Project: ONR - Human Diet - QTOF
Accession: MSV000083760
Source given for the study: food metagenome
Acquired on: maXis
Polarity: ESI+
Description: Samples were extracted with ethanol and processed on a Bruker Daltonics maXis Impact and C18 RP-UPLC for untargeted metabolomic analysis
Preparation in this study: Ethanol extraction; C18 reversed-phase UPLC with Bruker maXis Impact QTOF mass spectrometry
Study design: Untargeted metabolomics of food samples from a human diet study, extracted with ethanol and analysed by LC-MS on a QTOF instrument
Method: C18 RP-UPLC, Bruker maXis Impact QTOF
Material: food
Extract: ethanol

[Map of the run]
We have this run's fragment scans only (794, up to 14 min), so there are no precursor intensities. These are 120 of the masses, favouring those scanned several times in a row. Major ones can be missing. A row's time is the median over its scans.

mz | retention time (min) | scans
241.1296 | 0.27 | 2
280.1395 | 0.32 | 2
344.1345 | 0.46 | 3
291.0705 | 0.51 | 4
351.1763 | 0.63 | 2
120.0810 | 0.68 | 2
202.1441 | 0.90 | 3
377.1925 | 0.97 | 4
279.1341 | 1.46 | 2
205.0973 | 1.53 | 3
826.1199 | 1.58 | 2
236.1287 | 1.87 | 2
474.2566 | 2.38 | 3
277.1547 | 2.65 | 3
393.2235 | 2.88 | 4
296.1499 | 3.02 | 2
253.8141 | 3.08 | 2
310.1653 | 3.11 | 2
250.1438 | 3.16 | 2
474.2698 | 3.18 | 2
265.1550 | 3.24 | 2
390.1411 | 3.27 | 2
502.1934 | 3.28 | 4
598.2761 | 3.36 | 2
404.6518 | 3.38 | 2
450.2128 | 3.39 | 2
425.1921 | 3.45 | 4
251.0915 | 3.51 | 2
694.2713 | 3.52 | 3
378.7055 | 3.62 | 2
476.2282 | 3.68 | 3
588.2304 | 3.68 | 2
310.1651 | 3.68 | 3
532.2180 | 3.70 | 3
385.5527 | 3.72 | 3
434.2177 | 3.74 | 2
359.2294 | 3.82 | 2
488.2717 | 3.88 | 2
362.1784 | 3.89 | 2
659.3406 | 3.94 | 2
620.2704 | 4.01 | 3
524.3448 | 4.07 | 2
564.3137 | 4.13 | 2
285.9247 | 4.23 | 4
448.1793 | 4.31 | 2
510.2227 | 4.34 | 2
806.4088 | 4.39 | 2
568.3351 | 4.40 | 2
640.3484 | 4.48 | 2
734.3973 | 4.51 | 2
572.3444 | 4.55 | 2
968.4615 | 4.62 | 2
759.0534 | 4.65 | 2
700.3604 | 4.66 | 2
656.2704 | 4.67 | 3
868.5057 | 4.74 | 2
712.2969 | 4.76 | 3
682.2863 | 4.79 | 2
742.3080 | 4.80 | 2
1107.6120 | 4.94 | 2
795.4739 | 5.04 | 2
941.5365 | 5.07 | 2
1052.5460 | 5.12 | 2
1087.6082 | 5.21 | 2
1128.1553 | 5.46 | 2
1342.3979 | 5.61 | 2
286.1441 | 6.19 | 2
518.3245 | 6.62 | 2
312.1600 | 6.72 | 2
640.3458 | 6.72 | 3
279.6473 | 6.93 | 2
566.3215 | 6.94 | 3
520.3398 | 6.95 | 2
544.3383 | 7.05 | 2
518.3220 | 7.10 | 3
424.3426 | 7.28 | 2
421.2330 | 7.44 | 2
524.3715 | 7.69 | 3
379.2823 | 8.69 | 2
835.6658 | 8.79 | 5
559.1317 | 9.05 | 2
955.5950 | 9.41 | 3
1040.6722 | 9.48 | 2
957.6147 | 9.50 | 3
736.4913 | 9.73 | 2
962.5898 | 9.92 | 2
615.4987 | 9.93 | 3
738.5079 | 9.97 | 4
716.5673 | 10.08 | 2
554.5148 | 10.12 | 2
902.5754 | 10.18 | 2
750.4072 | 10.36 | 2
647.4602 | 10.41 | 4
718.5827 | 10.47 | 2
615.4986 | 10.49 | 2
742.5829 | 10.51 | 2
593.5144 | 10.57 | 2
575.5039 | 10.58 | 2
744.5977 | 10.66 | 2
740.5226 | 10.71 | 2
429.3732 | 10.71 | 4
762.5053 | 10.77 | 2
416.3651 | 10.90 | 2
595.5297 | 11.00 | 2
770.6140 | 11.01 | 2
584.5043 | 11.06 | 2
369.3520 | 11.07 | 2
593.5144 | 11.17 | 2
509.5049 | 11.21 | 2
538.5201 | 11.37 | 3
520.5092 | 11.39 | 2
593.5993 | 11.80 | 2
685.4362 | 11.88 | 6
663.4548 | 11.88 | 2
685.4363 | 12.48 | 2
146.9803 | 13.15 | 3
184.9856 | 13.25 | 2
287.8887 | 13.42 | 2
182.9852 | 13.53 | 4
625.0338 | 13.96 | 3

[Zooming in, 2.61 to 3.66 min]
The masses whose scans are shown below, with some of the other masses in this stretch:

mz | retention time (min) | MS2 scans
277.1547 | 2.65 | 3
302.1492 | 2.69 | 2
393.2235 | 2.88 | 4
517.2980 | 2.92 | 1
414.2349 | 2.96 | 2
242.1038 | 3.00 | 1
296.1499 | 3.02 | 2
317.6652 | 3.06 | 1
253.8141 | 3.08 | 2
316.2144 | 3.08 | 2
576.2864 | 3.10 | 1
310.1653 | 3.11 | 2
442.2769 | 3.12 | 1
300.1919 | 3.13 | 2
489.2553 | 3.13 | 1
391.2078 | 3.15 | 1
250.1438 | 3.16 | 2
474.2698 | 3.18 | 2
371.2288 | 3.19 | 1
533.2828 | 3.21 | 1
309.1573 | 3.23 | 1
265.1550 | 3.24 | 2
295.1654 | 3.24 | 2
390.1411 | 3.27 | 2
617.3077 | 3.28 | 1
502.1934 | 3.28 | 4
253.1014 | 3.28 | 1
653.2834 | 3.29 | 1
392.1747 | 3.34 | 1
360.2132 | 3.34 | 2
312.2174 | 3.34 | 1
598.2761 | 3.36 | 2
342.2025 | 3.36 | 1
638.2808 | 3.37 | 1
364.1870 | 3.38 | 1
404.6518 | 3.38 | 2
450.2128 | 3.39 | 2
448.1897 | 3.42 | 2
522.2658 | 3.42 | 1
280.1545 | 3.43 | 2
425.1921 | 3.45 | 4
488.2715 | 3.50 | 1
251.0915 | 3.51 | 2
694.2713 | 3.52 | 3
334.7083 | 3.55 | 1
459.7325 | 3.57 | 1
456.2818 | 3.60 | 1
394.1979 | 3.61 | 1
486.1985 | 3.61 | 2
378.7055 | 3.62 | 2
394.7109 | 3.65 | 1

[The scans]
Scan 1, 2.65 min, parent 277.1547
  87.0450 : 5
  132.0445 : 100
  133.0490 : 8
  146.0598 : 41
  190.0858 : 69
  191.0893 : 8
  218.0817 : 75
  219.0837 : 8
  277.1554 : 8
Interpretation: Tentative composition C15H21N2O3+.
Peak assignments: 87.0450 C4H7O2+; 132.0445 C8H6NO+; 146.0598 C9H8NO+; 190.0858 C11H12NO2+ (C4H9NO lost); 218.0817 C12H12NO3+ (C3H9N lost); 277.1554 C15H21N2O3+ precursor
Candidates for C15H21N2O3 [M]+, with the chance of each: C[N+](C)(C)CCOC(=O)CC1C(=O)Nc2ccccc21 (in silico) (0.13); other (0.87)

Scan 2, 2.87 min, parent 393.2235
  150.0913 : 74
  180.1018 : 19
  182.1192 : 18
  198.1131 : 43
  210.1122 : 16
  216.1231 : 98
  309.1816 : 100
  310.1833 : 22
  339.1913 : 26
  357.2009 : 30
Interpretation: Likely formula C17H32N2O8 ([M+H]+, ion C17H33N2O8+).
Peak assignments: 150.0913 C9H12NO+; 180.1018 C10H14NO2+; 198.1131 C10H16NO3+; 210.1122 C11H16NO3+; 216.1231 C10H18NO4+; 309.1816 C16H25N2O4+; 339.1913 C17H27N2O5+ (3 H2O lost)

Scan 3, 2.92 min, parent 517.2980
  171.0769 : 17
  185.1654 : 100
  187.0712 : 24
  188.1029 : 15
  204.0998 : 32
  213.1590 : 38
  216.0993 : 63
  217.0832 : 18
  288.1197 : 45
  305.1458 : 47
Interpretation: Likely formula C22H40N6O8 ([M+H]+, ion C22H41N6O8+). Class: Carboxylic acids and derivatives.
Peak assignments: 171.0769 C7H11N2O3+; 185.1654 C10H21N2O+; 187.0712 C7H11N2O4+; 188.1029 C7H14N3O3+; 217.0832 C9H9N6O+; 288.1197 C11H18N3O6+; 305.1458 C11H21N4O6+

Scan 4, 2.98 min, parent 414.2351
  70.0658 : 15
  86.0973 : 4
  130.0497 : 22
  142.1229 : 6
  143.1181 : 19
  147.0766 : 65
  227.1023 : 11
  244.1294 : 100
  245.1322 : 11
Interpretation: Likely formula C18H31N5O6 ([M+H]+, ion C18H32N5O6+).
Peak assignments: 70.0658 C4H8N+; 86.0973 C5H12N+; 130.0497 C5H8NO3+; 142.1229 C8H16NO+; 143.1181 C7H15N2O+; 147.0766 C5H11N2O3+; 227.1023 C10H15N2O4+; 244.1294 C10H18N3O4+
Candidates for C18H31N5O6 [M+H]+, with the chance of each: CC(C)CC(NC(=O)CN)C(=O)N1CCCC1C(=O)NC(CCC(N)=O)C(=O)O (in silico) (0.06); CCC(C)C(NC(=O)CN)C(=O)N1CCCC1C(=O)NC(CCC(N)=O)C(=O)O (in silico) (0.05); other (0.89)

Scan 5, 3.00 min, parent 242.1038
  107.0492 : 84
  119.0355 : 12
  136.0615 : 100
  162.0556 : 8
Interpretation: Likely formula C12H11N5O ([M+H]+, ion C12H12N5O+).
Peak assignments: 107.0492 C7H7O+; 119.0355 C5H3N4+; 136.0615 C5H6N5+

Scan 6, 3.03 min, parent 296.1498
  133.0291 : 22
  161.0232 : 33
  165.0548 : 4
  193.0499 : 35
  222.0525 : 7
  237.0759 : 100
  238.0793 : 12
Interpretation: Tentatively COc1cc(C=CC(=O)OCC[N+](C)(C)C)cc(O)c1O (C15H22NO5, [M]+).
Peak assignments: 133.0291 C8H5O2+; 161.0232 C9H5O3+; 165.0548 C9H9O3+; 193.0499 C10H9O4+; 237.0759 C12H13O5+ (C3H9N lost)
Candidates for C15H22NO5 [M]+, with the chance of each: COc1cc(C=CC(=O)OCC[N+](C)(C)C)cc(O)c1O (0.68); other (0.32)

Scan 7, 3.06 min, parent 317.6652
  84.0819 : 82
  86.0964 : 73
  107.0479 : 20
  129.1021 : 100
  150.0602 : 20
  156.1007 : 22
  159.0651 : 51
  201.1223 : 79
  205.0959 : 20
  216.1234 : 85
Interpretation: Fragments with one fitting formula: 86.0964 C5H12N+. Commonly read as 86.0964 (leucine or isoleucine immonium), though other structures fit. No formula scored well. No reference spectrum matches.

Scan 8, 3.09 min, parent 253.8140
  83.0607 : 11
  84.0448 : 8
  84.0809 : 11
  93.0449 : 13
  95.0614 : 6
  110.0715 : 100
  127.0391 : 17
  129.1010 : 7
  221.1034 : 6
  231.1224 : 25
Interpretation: No formula scored well. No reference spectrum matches.

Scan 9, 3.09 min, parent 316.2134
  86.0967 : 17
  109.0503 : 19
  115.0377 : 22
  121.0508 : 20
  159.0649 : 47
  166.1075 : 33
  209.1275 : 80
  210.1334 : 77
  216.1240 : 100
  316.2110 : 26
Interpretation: Fragments with one fitting formula: 166.1075 C6H16NO4+, 121.0508 C5H5N4+, 86.0967 C5H12N+. Commonly read as 86.0967 (leucine or isoleucine immonium), though other structures fit. No formula scored well. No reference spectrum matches.

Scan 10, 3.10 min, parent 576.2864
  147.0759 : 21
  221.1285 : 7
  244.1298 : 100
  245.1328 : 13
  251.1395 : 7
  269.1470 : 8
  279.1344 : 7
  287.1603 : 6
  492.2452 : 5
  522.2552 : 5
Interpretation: Likely formula C24H41N5O11 ([M+H]+, ion C24H42N5O11+).
Peak assignments: 147.0759 C5H11N2O3+; 221.1285 C12H17N2O2+; 244.1298 C10H18N3O4+; 251.1395 C13H19N2O3+; 279.1344 C14H19N2O4+; 287.1603 C13H23N2O5+; 522.2552 C24H36N5O8+ (3 H2O lost)

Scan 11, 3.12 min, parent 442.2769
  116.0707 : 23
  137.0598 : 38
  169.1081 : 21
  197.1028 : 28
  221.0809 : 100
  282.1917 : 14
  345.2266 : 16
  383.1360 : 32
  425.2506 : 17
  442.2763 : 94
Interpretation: Likely formula C19H35N7O5 ([M+H]+, ion C19H36N7O5+).
Peak assignments: 116.0707 C5H10NO2+; 137.0598 C8H9O2+; 169.1081 C7H13N4O+; 197.1028 C8H13N4O2+; 221.0809 C12H13O4+; 425.2506 C19H33N6O5+ (NH3 lost); 442.2763 C19H36N7O5+ precursor
Candidates for C19H35N7O5 [M+H]+, with the chance of each: CCC(C)C(NC(=O)CNC(=O)C(N)CCCNC(=N)N)C(=O)N1CCCC1C(=O)O (in silico) (0.07); CC(C)CC(NC(=O)CNC(=O)C(N)CCCNC(=N)N)C(=O)N1CCCC1C(=O)O (in silico) (0.03); other (0.90)

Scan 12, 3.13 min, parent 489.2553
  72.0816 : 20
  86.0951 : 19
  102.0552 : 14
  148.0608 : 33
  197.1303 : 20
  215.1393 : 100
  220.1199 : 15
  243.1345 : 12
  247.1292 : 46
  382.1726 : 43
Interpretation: Likely formula C21H36N4O9 ([M+H]+, ion C21H37N4O9+).
Peak assignments: 72.0816 C4H10N+; 102.0552 C4H8NO2+; 148.0608 C5H10NO4+; 215.1393 C10H19N2O3+; 243.1345 C11H19N2O4+; 247.1292 C10H19N2O5+; 382.1726 C18H26N2O7+•

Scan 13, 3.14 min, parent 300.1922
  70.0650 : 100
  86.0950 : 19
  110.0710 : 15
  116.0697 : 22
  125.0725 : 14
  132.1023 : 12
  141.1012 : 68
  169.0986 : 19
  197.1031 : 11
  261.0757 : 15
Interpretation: Likely formula C14H25N3O4 ([M+H]+, ion C14H26N3O4+).

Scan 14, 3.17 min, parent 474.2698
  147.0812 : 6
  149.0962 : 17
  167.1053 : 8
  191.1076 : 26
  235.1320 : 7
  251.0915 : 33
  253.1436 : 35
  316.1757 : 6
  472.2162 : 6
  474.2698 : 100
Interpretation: Fragments with one fitting formula: 149.0962 C10H13O+. No formula scored well. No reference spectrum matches.

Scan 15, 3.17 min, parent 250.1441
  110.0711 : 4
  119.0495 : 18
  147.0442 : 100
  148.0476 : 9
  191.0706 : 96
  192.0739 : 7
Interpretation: Tentatively 4-Coumaroylcholine, C[N+](C)(C)CCOC(=O)C=Cc1ccc(O)cc1 (C14H20NO3, [M]+).
Peak assignments: 119.0495 C8H7O+; 147.0442 C9H7O2+; 191.0706 C11H11O3+ (C3H9N lost)
Candidates for C14H20NO3 [M]+, with the chance of each: 4-Coumaroylcholine, C[N+](C)(C)CCOC(=O)C=Cc1ccc(O)cc1 (0.61); other (0.39)

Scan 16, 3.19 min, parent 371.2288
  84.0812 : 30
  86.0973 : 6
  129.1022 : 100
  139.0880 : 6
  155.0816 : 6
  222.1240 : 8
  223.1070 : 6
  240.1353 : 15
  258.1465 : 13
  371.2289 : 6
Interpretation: Composition C17H31N4O5+; not identified further.
Peak assignments: 84.0812 C5H10N+; 86.0973 C5H12N+; 129.1022 C6H13N2O+; 155.0816 C7H11N2O2+; 222.1240 C11H16N3O2+; 240.1353 C11H18N3O3+; 371.2289 C17H31N4O5+ precursor
Candidates, with the chance of each: Glu-Lys-Leu, CC(C)CC(NC(=O)C(CCCCN)NC(=O)C(N)CCC(=O)O)C(=O)O as [M+H-H2O]+ (0.06); CC(C)CC(NC(=O)C(CCCCN)NC(=O)C1CCC(=O)N1)C(=O)O as [M+H]+ (in silico) (0.04); Glu-Lys-Ile, CCC(C)C(NC(=O)C(CCCCN)NC(=O)C(N)CCC(=O)O)C(=O)O as [M+H-H2O]+ (0.04); other (0.86)

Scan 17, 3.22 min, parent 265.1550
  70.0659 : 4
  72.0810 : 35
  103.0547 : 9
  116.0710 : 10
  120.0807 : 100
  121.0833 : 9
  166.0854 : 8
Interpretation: Likely formula C14H20N2O3 ([M+H]+, ion C14H21N2O3+).
Peak assignments: 70.0659 C4H8N+; 72.0810 C4H10N+; 103.0547 C8H7+; 116.0710 C5H10NO2+; 120.0807 C8H10N+
Candidates for C14H20N2O3 [M+H]+, with the chance of each: Valylphenylalanine, CC(C)C(N)C(=O)NC(Cc1ccccc1)C(=O)O (0.10); other (0.90)

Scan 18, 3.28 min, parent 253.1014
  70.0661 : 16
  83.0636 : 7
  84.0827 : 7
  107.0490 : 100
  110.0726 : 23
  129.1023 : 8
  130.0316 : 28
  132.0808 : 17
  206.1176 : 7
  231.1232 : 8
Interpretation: Tentative composition C12H17N2O2S+. A better scan would help confirm this.
Peak assignments: 70.0661 C4H8N+; 107.0490 C7H7O+; 129.1023 C6H13N2O+; 130.0316 C5H8NOS+; 132.0808 C9H10N+; 206.1176 C12H16NO2+ (HNS lost)

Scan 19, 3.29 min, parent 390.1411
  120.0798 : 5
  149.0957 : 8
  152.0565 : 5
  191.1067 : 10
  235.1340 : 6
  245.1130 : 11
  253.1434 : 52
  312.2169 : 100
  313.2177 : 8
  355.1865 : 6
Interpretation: Composition C17H20N5O6+; not identified further. A better scan would help confirm this. Much of the strong signal is not assigned to this ion.

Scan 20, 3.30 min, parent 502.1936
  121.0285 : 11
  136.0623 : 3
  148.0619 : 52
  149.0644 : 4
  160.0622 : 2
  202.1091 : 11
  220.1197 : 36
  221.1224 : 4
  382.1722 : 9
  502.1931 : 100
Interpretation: Tentative composition C23H28N5O8+.
Peak assignments: 121.0285 C7H5O2+; 136.0623 C5H6N5+; 148.0619 C6H6N5+; 160.0622 C7H6N5+; 202.1091 C10H12N5+; 220.1197 C10H14N5O+; 382.1722 C16H24N5O6+; 502.1931 C23H28N5O8+ precursor

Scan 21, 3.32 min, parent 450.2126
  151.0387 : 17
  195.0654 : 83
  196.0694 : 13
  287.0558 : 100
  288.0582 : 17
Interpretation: Tentative composition C23H32NO8+. A better scan would help confirm this. Much of the strong signal is not assigned to this ion.

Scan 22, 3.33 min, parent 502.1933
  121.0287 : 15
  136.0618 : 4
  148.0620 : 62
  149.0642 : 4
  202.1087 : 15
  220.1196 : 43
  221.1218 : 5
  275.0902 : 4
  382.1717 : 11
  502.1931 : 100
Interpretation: Tentative composition C23H28N5O8+.
Peak assignments: 121.0287 C7H5O2+; 136.0618 C5H6N5+; 148.0620 C6H6N5+; 202.1087 C10H12N5+; 220.1196 C10H14N5O+; 382.1717 C16H24N5O6+; 502.1931 C23H28N5O8+ precursor

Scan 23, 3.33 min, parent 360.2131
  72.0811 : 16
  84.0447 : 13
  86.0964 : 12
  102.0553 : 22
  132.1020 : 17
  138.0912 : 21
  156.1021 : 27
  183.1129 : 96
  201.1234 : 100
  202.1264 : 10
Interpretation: Tentatively Glu-Val-Leu, CC(C)CC(NC(=O)C(NC(=O)C(N)CCC(=O)O)C(C)C)C(=O)O or a related isomer (C16H29N3O6, [M+H]+).
Peak assignments: 72.0811 C4H10N+; 84.0447 C4H6NO+; 86.0964 C5H12N+; 102.0553 C4H8NO2+; 132.1020 C6H14NO2+; 138.0912 C8H12NO+; 156.1021 C8H14NO2+; 183.1129 C9H15N2O2+; 201.1234 C9H17N2O3+
Candidates for C16H29N3O6 [M+H]+, with the chance of each: Glu-Val-Leu, CC(C)CC(NC(=O)C(NC(=O)C(N)CCC(=O)O)C(C)C)C(=O)O (0.32); Glu-Val-Ile, CCC(C)C(NC(=O)C(NC(=O)C(N)CCC(=O)O)C(C)C)C(=O)O (0.11); other (0.57)

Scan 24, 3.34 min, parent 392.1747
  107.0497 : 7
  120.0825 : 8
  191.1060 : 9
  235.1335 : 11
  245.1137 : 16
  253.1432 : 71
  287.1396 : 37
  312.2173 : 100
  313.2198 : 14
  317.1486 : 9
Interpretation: Losses from the precursor: SO3 to 312.2173. Fragments with one fitting formula: 107.0497 C7H7O+. No formula scored well. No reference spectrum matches.

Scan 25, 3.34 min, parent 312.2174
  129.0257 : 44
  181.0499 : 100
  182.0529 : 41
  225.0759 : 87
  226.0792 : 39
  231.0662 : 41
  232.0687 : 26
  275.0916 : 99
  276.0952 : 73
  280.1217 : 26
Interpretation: No formula scored well. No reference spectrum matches.

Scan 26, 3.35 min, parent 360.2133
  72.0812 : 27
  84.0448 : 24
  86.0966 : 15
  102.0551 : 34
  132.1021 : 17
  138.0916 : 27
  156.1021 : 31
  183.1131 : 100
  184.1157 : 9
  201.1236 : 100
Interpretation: Tentatively Glu-Val-Leu, CC(C)CC(NC(=O)C(NC(=O)C(N)CCC(=O)O)C(C)C)C(=O)O or a related isomer (C16H29N3O6, [M+H]+).
Peak assignments: 72.0812 C4H10N+; 84.0448 C4H6NO+; 86.0966 C5H12N+; 102.0551 C4H8NO2+; 132.1021 C6H14NO2+; 138.0916 C8H12NO+; 156.1021 C8H14NO2+; 183.1131 C9H15N2O2+; 201.1236 C9H17N2O3+
Candidates for C16H29N3O6 [M+H]+, with the chance of each: Glu-Val-Leu, CC(C)CC(NC(=O)C(NC(=O)C(N)CCC(=O)O)C(C)C)C(=O)O (0.32); Glu-Val-Ile, CCC(C)C(NC(=O)C(NC(=O)C(N)CCC(=O)O)C(C)C)C(=O)O (0.11); other (0.57)

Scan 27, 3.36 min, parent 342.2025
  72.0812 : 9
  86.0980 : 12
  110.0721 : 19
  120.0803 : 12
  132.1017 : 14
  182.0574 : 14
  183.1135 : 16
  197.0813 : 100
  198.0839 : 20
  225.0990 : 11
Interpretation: Likely formula C16H27N3O5 ([M+H]+, ion C16H28N3O5+). A better scan would help confirm this.
Peak assignments: 72.0812 C4H10N+; 110.0721 C5H8N3+; 120.0803 C8H10N+; 132.1017 C6H14NO2+; 182.0574 C9H10O4+•; 183.1135 C9H15N2O2+; 197.0813 C10H13O4+; 225.0990 C11H15NO4+•
Candidates for C16H27N3O5 [M+H]+, with the chance of each: CC(C)CC(NC(=O)C(NC(=O)C1CCC(=O)N1)C(C)C)C(=O)O (in silico) (0.07); CCC(C)C(NC(=O)C(NC(=O)C1CCC(=O)N1)C(C)C)C(=O)O (in silico) (0.03); other (0.90)

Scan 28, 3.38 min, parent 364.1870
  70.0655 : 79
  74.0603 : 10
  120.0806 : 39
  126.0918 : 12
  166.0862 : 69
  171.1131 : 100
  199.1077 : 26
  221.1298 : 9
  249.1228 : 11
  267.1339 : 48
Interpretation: Tentatively Pro-Thr-Phe, CC(O)C(NC(=O)C1CCCN1)C(=O)NC(Cc1ccccc1)C(=O)O or a related isomer (C18H25N3O5, [M+H]+).
Peak assignments: 70.0655 C4H8N+; 74.0603 C3H8NO+; 120.0806 C8H10N+; 126.0918 C7H12NO+; 166.0862 C9H12NO2+; 171.1131 C8H15N2O2+; 199.1077 C9H15N2O3+; 249.1228 C13H17N2O3+; 267.1339 C13H19N2O4+ (C5H7NO lost)
Candidates for C18H25N3O5 [M+H]+, with the chance of each: Pro-Thr-Phe, CC(O)C(NC(=O)C1CCCN1)C(=O)NC(Cc1ccccc1)C(=O)O (0.36); other (0.64)

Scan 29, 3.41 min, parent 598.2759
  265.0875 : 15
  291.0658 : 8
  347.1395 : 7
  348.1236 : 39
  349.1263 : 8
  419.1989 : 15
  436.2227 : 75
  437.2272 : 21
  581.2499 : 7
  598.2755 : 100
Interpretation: Likely formula C31H39N3O9 ([M+H]+, ion C31H40N3O9+).
Peak assignments: 291.0658 C18H11O4+; 347.1395 C21H19N2O3+; 348.1236 C21H18NO4+; 419.1989 C28H25N3O+•; 436.2227 C25H30N3O4+; 581.2499 C31H37N2O9+ (NH3 lost); 598.2755 C31H40N3O9+ precursor
Candidates for C31H39N3O9 [M+H]+, with the chance of each: O=C1C=Cc2ccc(OC3OC(CO)C(O)C(O)C3O)c(c2)Oc2ccc(cc2)C=CC(=O)NCCCNCCCCN1 (0.46); O=C1C=Cc2ccc(cc2)Oc2cc(ccc2OC2OC(CO)C(O)C(O)C2O)C=CC(=O)NCCCNCCCCN1 (in silico) (0.06); other (0.48)

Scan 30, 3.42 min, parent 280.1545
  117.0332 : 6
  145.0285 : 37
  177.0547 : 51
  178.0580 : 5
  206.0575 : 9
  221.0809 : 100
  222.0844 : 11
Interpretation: Likely Feruloylcholine, COc1cc(C=CC(=O)OCC[N+](C)(C)C)ccc1O (C15H22NO4, [M]+).
Peak assignments: 117.0332 C8H5O+; 145.0285 C9H5O2+; 177.0547 C10H9O3+ feruloyl acylium; 221.0809 C12H13O4+ (piece *CCOC(=O)C=Cc1ccc(O)c(OC)c1)
Candidates for C15H22NO4 [M]+, with the chance of each: Feruloylcholine, COc1cc(C=CC(=O)OCC[N+](C)(C)C)ccc1O (0.77); COc1ccc(C=CC(=O)OCC[N+](C)(C)C)cc1O (0.05); other (0.18)

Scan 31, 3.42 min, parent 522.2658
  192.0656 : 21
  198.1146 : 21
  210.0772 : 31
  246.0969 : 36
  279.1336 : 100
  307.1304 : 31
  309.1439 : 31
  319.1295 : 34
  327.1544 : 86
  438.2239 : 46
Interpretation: No formula scored well. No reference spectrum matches.

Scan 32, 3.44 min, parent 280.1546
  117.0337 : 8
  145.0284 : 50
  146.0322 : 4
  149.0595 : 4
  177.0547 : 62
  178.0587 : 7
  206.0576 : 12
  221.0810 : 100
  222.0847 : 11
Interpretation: Composition C15H22NO4+; not identified further.
Peak assignments: 117.0337 C8H5O+; 145.0284 C9H5O2+; 149.0595 C9H9O2+; 177.0547 C10H9O3+; 206.0576 C11H10O4+•; 221.0810 C12H13O4+ (C3H9N lost)

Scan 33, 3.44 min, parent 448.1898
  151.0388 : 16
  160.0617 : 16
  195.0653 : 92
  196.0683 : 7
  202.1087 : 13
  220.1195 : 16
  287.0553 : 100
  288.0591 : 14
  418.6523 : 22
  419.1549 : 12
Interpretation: Fragments with one fitting formula: 160.0617 C7H6N5+. No formula scored well. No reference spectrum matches.

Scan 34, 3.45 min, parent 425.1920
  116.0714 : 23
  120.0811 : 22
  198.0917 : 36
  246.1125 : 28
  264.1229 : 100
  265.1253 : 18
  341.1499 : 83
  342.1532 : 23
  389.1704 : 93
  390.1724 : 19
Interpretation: Likely formula C20H28N2O8 ([M+H]+, ion C20H29N2O8+).
Peak assignments: 116.0714 C5H10NO2+; 120.0811 C8H10N+; 198.0917 C13H12NO+; 246.1125 C14H16NO3+; 264.1229 C14H18NO4+; 341.1499 C19H21N2O4+; 389.1704 C20H25N2O6+ (2 H2O lost)
Candidates for C20H28N2O8 [M+H]+, with the chance of each: O=C(CNC(Cc1ccccc1)C(=O)N1CCCC1C(=O)O)C(O)C(O)C(O)CO (in silico) (0.19); O=C(O)C1CCCN1C(=O)C(Cc1ccccc1)NCC1(O)OC(CO)C(O)C1O (in silico) (0.04); other (0.77)

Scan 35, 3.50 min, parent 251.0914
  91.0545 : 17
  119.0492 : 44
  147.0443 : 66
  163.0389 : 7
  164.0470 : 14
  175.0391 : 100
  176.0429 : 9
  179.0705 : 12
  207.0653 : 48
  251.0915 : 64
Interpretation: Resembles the [M+H]+ spectrum of Sinapic acid (COc1cc(C=CC(=O)O)cc(OC)c1O, m/z 225.0757); the precursor differs by +C2H2. 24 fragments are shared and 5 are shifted. Formula C13H14O5, [M+H]+. Reads as C2H2 more (two carbons and a double bond). The formula is firmer than the structure.
Peak assignments: 119.0492 C8H7O+; 147.0443 C9H7O2+; 164.0470 C9H8O3+•; 175.0391 C10H7O3+ (C3H8O2 lost); 179.0705 C10H11O3+ (C3H4O2 lost); 207.0653 C11H11O4+ (C2H4O lost); 251.0915 C13H15O5+ precursor

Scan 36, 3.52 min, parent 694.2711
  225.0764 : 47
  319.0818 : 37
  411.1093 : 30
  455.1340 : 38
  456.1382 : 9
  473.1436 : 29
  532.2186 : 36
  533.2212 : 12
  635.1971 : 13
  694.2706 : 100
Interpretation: Losses from the precursor: C3H9N to 635.1971, C6H10O5 to 532.2186. No formula scored well. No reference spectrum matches.

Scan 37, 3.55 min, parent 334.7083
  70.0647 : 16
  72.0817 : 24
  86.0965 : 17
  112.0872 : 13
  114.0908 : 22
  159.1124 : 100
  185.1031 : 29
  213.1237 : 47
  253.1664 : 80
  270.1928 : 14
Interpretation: Fragments with one fitting formula: 112.0872 C5H10N3+, 86.0965 C5H12N+, 70.0647 C4H8N+. Commonly read as 86.0965 (leucine or isoleucine immonium), 70.0647 (proline immonium), though other structures fit. No formula scored well. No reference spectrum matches.

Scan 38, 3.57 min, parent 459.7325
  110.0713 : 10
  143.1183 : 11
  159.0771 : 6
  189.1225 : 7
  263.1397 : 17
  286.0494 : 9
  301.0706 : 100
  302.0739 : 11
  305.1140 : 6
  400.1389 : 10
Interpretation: Fragments with one fitting formula: 159.0771 C6H11N2O3+, 143.1183 C7H15N2O+, 110.0713 C5H8N3+. No formula scored well. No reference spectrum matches.

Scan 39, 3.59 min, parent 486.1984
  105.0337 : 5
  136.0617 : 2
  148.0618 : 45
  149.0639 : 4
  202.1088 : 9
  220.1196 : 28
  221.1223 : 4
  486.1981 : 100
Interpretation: Tentative composition C23H28N5O7+.
Peak assignments: 105.0337 C7H5O+; 136.0617 C5H6N5+; 148.0618 C6H6N5+; 202.1088 C10H12N5+; 220.1196 C10H14N5O+; 486.1981 C23H28N5O7+ precursor

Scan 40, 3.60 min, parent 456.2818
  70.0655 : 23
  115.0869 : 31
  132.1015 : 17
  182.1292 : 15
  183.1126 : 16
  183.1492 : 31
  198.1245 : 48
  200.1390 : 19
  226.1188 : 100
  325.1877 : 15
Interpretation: Likely formula C21H37N5O6 ([M+H]+, ion C21H38N5O6+).
Peak assignments: 70.0655 C4H8N+; 115.0869 C5H11N2O+; 132.1015 C6H14NO2+; 182.1292 C9H16N3O+; 183.1126 C9H15N2O2+; 183.1492 C10H19N2O+; 198.1245 C9H16N3O2+; 200.1390 C9H18N3O2+; 226.1188 C10H16N3O3+; 325.1877 C15H25N4O4+
Candidates for C21H37N5O6 [M+H]+, with the chance of each: CC(C)CC(NC(=O)C(NC(=O)C(CCC(N)=O)NC(=O)C1CCCN1)C(C)C)C(=O)O (in silico) (0.08); CCC(C)C(NC(=O)C(NC(=O)C(CCC(N)=O)NC(=O)C1CCCN1)C(C)C)C(=O)O (in silico) (0.07); other (0.85)

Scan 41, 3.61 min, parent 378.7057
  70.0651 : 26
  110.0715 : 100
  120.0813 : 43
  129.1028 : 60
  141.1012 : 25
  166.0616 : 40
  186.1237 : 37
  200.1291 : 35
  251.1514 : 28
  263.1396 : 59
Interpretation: Fragments with one fitting formula: 129.1028 C6H13N2O+, 120.0813 C8H10N+, 110.0715 C5H8N3+, 70.0651 C4H8N+. Commonly read as 120.0813 (phenylalanine immonium), 110.0715 (histidine immonium), 70.0651 (proline immonium), though other structures fit. No formula scored well. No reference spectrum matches.

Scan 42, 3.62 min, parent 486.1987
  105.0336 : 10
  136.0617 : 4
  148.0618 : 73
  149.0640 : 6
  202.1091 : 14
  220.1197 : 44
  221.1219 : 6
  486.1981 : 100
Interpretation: Tentative composition C23H28N5O7+.
Peak assignments: 105.0336 C7H5O+; 136.0617 C5H6N5+; 148.0618 C6H6N5+; 202.1091 C10H12N5+; 220.1197 C10H14N5O+; 486.1981 C23H28N5O7+ precursor

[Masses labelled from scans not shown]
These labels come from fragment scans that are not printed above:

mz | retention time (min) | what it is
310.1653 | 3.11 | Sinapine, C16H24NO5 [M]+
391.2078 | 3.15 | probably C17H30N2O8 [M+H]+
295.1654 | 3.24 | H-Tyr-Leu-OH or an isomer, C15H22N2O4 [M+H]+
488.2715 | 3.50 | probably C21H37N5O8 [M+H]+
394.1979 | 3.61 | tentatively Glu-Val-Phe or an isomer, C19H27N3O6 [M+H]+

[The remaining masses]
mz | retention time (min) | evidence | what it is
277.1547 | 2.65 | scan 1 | tentatively C15H21N2O3+
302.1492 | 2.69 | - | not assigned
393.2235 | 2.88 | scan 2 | probably C17H32N2O8 [M+H]+
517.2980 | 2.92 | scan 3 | probably C22H40N6O8 [M+H]+
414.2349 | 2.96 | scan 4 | probably C18H31N5O6 [M+H]+
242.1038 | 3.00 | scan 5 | probably C12H11N5O [M+H]+
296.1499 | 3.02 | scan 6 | tentatively COc1cc(C=CC(=O)OCC[N+](C)(C)C)cc(O)c1O, C15H22NO5 [M]+
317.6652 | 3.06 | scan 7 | not assigned
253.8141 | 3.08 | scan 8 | not assigned
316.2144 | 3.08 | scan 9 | not assigned
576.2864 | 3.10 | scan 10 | probably C24H41N5O11 [M+H]+
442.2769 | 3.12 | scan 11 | probably C19H35N7O5 [M+H]+
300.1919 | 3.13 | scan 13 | probably C14H25N3O4 [M+H]+
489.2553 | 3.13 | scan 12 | probably C21H36N4O9 [M+H]+
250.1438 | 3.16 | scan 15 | tentatively 4-Coumaroylcholine, C14H20NO3 [M]+
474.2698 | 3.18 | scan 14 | not assigned
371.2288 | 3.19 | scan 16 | C17H31N4O5+
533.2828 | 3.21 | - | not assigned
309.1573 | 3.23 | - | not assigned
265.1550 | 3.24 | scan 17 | probably C14H20N2O3 [M+H]+
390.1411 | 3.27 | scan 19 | probably C17H20N5O6+ (the spectrum may be mixed)
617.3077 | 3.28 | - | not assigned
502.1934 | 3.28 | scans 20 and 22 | tentatively C23H28N5O8+
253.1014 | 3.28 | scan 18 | tentatively C12H17N2O2S+
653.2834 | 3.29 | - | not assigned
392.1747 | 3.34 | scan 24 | not assigned
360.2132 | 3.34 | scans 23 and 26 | tentatively Glu-Val-Leu or an isomer, C16H29N3O6 [M+H]+
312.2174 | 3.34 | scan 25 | not assigned
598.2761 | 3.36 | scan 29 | probably C31H39N3O9 [M+H]+
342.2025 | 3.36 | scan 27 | probably C16H27N3O5 [M+H]+
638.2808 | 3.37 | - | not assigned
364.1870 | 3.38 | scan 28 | tentatively Pro-Thr-Phe or an isomer, C18H25N3O5 [M+H]+
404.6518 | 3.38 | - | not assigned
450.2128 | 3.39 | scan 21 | tentatively C23H32NO8+ (the spectrum may be mixed)
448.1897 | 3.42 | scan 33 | not assigned
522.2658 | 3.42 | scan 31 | not assigned
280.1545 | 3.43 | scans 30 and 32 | likely Feruloylcholine, C15H22NO4 [M]+
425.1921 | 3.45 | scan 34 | probably C20H28N2O8 [M+H]+
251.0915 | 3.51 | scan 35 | probably C13H14O5 [M+H]+
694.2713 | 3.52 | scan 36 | not assigned
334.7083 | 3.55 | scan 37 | not assigned
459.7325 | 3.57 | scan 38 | not assigned
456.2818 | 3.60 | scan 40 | probably C21H37N5O6 [M+H]+
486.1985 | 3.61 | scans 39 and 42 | tentatively C23H28N5O7+
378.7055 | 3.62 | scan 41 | not assigned
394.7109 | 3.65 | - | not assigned